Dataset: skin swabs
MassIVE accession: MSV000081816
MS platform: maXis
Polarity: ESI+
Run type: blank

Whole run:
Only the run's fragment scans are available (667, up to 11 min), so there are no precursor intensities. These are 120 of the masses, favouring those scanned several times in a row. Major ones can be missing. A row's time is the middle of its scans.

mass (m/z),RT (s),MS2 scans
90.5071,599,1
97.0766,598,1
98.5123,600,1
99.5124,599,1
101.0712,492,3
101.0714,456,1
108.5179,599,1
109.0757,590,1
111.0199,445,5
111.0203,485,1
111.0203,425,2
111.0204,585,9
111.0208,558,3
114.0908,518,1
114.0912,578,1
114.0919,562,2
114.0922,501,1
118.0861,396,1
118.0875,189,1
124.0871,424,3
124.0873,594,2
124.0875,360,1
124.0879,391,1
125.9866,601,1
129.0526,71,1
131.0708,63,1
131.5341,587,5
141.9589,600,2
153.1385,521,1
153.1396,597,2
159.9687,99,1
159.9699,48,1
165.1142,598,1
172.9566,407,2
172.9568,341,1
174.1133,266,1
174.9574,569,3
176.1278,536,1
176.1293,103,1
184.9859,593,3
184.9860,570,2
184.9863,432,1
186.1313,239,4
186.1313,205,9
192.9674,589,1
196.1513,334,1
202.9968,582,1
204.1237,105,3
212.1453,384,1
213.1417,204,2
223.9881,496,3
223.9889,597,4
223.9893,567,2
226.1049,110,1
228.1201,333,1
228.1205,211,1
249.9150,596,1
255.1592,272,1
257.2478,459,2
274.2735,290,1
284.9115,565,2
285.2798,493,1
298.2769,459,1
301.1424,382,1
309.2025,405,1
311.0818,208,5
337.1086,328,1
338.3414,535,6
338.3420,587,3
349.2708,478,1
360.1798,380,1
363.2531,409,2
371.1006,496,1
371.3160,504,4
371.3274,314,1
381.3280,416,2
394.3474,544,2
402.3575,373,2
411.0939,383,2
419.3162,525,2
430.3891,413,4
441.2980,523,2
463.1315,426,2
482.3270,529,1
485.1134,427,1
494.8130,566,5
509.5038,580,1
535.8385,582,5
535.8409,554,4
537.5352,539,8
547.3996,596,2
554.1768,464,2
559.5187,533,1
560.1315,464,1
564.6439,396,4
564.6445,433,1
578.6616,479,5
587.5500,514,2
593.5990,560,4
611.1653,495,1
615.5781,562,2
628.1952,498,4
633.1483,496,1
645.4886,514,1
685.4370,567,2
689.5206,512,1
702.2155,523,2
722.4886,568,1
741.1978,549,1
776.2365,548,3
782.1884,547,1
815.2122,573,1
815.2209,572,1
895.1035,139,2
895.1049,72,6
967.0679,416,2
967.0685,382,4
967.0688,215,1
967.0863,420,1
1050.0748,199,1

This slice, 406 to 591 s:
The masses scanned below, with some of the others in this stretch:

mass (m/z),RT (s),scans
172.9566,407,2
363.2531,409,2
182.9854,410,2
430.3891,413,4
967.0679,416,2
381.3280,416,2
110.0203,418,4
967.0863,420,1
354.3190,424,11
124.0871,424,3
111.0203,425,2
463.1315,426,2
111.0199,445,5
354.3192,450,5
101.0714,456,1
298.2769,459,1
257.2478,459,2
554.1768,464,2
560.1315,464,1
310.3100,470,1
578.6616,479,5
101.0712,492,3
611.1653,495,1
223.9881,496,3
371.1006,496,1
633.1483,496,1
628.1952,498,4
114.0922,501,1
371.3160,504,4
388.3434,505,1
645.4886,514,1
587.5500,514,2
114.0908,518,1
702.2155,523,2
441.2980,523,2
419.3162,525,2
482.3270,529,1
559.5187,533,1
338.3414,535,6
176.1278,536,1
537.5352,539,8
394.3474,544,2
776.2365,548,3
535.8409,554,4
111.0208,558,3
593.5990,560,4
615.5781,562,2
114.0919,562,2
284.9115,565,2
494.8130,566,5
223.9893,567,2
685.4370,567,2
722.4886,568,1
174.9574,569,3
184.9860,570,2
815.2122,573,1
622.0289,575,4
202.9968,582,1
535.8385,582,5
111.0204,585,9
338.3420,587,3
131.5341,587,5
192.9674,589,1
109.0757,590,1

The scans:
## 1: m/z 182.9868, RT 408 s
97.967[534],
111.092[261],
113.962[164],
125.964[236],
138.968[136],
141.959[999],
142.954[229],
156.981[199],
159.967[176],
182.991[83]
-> Likely iron adduct ion: FeC5H7N2O2+. Confidence 0.70.

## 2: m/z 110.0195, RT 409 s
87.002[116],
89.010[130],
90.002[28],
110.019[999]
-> Reads as inorganic or metal-containing ion. This scan alone may not settle the call. Confidence 0.79.

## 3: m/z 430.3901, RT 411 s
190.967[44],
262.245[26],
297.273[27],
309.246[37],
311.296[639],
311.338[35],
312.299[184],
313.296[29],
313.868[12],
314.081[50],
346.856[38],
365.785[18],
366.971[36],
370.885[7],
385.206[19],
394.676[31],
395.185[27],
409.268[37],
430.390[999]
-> Candidate ion formulas, none certain: C25H52NO4+ 0.16. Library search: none.

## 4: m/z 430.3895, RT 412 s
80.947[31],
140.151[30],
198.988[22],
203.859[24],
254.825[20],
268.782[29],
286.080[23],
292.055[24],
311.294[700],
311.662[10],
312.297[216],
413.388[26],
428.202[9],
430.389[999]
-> Tentatively bis(2-hydroxyethyl)-methyl-(2-octadecanoyloxyethyl)azanium, CCCCCCCCCCCCCCCCCC(=O)OCC[N+](C)(CCO)CCO or a related isomer (C25H52NO4, [M]+). This scan alone may not settle the call. Confidence 0.51.
Fragment ions: 311.294 C20H39O2+; 430.389 C25H52NO4+ (precursor)

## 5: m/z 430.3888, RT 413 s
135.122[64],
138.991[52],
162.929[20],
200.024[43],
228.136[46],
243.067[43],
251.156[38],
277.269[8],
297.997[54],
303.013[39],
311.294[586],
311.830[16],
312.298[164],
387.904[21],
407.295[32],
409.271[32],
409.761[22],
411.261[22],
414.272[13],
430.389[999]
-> Best ion formula, uncertain: C25H52NO4+. Confidence 0.61.
Fragment ions: 311.294 C20H39O2+; 430.389 C25H52NO4+ (precursor)

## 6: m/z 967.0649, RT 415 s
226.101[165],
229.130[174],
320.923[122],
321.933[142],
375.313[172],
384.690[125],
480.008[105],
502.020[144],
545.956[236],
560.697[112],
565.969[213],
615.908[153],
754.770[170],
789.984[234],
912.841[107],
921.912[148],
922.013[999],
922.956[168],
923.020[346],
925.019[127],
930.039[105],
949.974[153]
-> Neutral losses: C3H6 to 925.019, C2H7N to 922.013. No confident formula. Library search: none.

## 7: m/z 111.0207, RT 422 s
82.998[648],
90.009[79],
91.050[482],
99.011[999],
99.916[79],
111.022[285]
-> Best ion formula, uncertain: C2H8O3P+. Some main peaks are unassigned, so the spectrum may be mixed.

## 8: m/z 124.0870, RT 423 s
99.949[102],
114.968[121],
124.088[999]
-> Composition C6H10N3+; not identified further. This scan alone may not settle the call.

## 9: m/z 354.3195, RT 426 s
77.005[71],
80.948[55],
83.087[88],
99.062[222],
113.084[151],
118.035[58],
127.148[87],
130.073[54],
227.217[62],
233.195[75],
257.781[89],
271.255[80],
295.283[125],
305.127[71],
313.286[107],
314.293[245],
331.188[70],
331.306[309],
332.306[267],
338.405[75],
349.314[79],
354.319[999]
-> Fragments with one fitting formula: 127.148 C9H19+, 83.087 C6H11+. No confident formula. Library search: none.

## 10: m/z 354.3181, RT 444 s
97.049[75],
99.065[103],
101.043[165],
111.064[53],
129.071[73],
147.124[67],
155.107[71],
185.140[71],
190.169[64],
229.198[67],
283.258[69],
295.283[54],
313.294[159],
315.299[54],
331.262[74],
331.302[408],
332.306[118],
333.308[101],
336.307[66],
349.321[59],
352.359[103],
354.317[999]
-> Neutral losses: H2O to 336.307. Fragments with one fitting formula: 147.124 C5H15N4O+, 99.065 C3H7N4+, 97.049 C3H5N4+. No confident formula. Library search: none.

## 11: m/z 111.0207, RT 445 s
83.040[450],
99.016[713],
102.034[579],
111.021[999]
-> Best ion formula, uncertain: C2H8O3P+.

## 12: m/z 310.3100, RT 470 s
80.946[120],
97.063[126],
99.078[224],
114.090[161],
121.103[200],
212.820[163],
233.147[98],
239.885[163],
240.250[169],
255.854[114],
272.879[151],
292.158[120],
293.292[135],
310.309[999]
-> Best ion formula, uncertain: C20H40NO+. This scan alone may not settle the call. Some main peaks are unassigned, so the spectrum may be mixed.

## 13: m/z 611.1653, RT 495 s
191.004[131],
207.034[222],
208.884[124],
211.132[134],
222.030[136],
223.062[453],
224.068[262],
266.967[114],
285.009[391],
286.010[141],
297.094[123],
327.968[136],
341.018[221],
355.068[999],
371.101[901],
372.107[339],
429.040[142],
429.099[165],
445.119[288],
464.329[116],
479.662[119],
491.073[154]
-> Best ion formula, uncertain: C27H31O16+. This ion alone may not settle the call. Confidence 0.71.
Fragment ions: 211.132 C12H19O3+; 223.062 C11H11O5+; 285.009 C7H9O12+; 297.094 C14H17O7+; 371.101 C16H19O10+; 445.119 C15H25O15+

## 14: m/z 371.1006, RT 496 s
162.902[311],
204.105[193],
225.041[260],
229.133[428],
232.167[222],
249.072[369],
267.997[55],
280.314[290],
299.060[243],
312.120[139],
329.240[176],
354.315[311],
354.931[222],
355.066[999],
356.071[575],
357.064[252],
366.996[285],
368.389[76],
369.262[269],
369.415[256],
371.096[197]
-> Best ion formula, uncertain: C16H19O10+. May be an in-source fragment. Some main peaks are unassigned, so the spectrum may be mixed.

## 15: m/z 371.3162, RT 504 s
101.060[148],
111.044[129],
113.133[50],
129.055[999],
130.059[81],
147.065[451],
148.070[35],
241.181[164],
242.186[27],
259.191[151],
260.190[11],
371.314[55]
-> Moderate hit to Di(2-ethylhexyl) adipate, CCCCC(CC)COC(=O)CCCCC(=O)OCC(CC)CCCC; C22H42O4 as [M+H]+. The formula is firmer than the structure. Class: Lipids and lipid-like molecules > Fatty Acyls.
Fragment ions: 101.060 C5H9O2+; 111.044 C6H7O2+; 129.055 C6H9O3+; 147.065 C6H11O4+; 241.181 C14H25O3+; 259.191 C14H27O4+; 371.314 C22H43O4+ (precursor)

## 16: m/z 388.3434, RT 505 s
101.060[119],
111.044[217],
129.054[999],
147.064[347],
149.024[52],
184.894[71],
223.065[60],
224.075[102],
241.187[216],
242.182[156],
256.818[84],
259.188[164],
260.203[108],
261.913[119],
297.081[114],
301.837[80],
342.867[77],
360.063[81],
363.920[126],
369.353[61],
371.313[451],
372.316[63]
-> Elutes with scan 15, and the two masses fit one molecule, C22H42O4, as [M+H]+ there and [M+NH4]+ here. That would make the ion C22H46NO4+.
Fragment ions: 101.060 C5H9O2+; 111.044 C6H7O2+; 129.054 C6H9O3+; 147.064 C6H11O4+; 259.188 C14H27O4+; 371.313 C22H43O4+

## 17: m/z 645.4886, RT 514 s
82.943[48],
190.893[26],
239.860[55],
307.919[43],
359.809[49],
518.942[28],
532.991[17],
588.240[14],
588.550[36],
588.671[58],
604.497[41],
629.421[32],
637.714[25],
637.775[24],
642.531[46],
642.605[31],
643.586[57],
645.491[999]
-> Composition C34H70NaO9+; not identified further. This ion alone may not settle the call.

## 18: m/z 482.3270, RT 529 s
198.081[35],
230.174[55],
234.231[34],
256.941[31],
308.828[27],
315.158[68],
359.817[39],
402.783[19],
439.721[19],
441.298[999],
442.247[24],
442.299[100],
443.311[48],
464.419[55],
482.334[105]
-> Candidate ion formulas, none certain: C30H44NO4+ 0.41; C27H48NO4S+ 0.14. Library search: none.

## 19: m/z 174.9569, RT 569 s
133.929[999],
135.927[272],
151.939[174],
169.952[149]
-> Reads as inorganic or metal-containing ion. Confidence 0.80.

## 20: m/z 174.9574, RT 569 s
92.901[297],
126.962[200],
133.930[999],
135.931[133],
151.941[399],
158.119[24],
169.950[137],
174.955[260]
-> Reads as inorganic or metal-containing ion. Confidence 0.80.

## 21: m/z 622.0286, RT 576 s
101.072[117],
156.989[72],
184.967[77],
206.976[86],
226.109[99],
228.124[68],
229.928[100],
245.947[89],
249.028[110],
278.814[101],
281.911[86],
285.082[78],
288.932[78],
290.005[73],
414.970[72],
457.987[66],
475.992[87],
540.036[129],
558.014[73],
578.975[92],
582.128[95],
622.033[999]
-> Neutral losses: CH2O2 + H2O to 558.014. Fragments with one fitting formula: 101.072 C4H9N2O+. No confident formula. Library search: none.

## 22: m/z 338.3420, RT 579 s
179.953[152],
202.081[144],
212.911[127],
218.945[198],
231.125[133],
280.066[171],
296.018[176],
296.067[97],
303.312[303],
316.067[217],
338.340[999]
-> Best ion formula, uncertain: C22H44NO+. This scan alone may not settle the call. Some main peaks are unassigned, so the spectrum may be mixed.

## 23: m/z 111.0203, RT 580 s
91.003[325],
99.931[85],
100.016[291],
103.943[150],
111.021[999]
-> Best ion formula, uncertain: C2H8O3P+.

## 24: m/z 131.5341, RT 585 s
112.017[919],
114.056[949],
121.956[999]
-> Reads as inorganic or metal-containing ion. This scan alone may not settle the call. Confidence 0.61.

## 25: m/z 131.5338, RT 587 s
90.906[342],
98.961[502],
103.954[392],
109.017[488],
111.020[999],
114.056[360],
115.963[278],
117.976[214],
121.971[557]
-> Reads as inorganic or metal-containing ion. This scan alone may not settle the call. Confidence 0.61.

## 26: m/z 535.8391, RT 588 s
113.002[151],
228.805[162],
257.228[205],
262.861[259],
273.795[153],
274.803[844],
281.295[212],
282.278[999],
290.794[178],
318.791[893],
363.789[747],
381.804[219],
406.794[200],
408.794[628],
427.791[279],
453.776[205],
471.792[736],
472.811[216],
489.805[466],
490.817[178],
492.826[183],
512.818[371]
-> Neutral losses: CH3NO to 490.817, C5H7NO3 to 406.794. No confident formula. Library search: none.

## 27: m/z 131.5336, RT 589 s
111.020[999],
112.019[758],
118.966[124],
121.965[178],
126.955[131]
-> Reads as inorganic or metal-containing ion. This scan alone may not settle the call. Confidence 0.68.

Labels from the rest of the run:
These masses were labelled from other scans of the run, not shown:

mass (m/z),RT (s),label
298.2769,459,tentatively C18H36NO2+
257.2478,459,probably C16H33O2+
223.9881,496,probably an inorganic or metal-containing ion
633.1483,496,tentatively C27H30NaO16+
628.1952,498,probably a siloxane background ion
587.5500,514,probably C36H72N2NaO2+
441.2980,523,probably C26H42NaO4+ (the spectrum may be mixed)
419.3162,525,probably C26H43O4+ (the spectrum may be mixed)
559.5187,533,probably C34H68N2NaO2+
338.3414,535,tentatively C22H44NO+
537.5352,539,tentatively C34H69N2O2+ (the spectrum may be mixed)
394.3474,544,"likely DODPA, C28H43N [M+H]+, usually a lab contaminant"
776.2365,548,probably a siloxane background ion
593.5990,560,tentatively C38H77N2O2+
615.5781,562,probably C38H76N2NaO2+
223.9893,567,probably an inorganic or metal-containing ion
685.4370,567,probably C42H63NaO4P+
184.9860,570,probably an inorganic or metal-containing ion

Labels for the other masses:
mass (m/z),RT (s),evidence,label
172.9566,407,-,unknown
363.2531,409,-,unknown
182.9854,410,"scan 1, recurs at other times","probably an iron adduct ion (perhaps background, or a peak's tail)"
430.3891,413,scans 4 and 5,"tentatively bis(2-hydroxyethyl)-methyl-(2-octadecanoyloxyethyl)azanium or an isomer, C25H52NO4 [M]+, usually a lab contaminant"
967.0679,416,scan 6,unknown
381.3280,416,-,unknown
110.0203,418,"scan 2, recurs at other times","probably an inorganic or metal-containing ion (perhaps background, or a peak's tail)"
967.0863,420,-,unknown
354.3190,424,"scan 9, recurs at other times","unknown (perhaps background, or a peak's tail)"
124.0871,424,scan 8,probably C6H10N3+
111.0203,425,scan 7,tentatively C2H8O3P+ (the spectrum may be mixed)
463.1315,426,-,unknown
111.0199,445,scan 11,tentatively C2H8O3P+
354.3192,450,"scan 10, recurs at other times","unknown (perhaps background, or a peak's tail)"
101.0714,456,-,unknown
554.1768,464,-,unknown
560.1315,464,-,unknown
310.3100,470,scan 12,tentatively C20H40NO+ (the spectrum may be mixed)
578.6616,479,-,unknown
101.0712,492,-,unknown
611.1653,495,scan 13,tentatively C27H31O16+
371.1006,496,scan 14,tentatively C16H19O10+ (the spectrum may be mixed)
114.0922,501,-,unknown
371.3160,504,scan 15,"tentatively Di(2-ethylhexyl) adipate or an isomer, C22H42O4 [M+H]+, usually a lab contaminant"
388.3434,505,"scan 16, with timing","probably [M+NH4]+ of the molecule that gives 371.3160 (tentatively Di(2-ethylhexyl) adipate or an isomer), usually a lab contaminant"
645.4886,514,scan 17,probably C34H70NaO9+
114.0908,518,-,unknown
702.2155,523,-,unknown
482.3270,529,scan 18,unknown
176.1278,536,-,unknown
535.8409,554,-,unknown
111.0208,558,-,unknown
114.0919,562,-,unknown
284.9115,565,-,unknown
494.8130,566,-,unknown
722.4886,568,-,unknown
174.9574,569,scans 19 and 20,probably an inorganic or metal-containing ion
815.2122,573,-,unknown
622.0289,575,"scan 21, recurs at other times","unknown (perhaps background, or a peak's tail)"
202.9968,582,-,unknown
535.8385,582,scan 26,unknown
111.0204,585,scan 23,tentatively C2H8O3P+
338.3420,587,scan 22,tentatively C22H44NO+ (the spectrum may be mixed)
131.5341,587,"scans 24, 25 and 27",probably an inorganic or metal-containing ion
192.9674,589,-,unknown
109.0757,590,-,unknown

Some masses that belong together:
- At 504 s, 2 masses probably come from one molecule, tentatively Di(2-ethylhexyl) adipate or an isomer (C22H42O4), usually a lab contaminant: 371.3160 [M+H]+ and 388.3434 [M+NH4]+.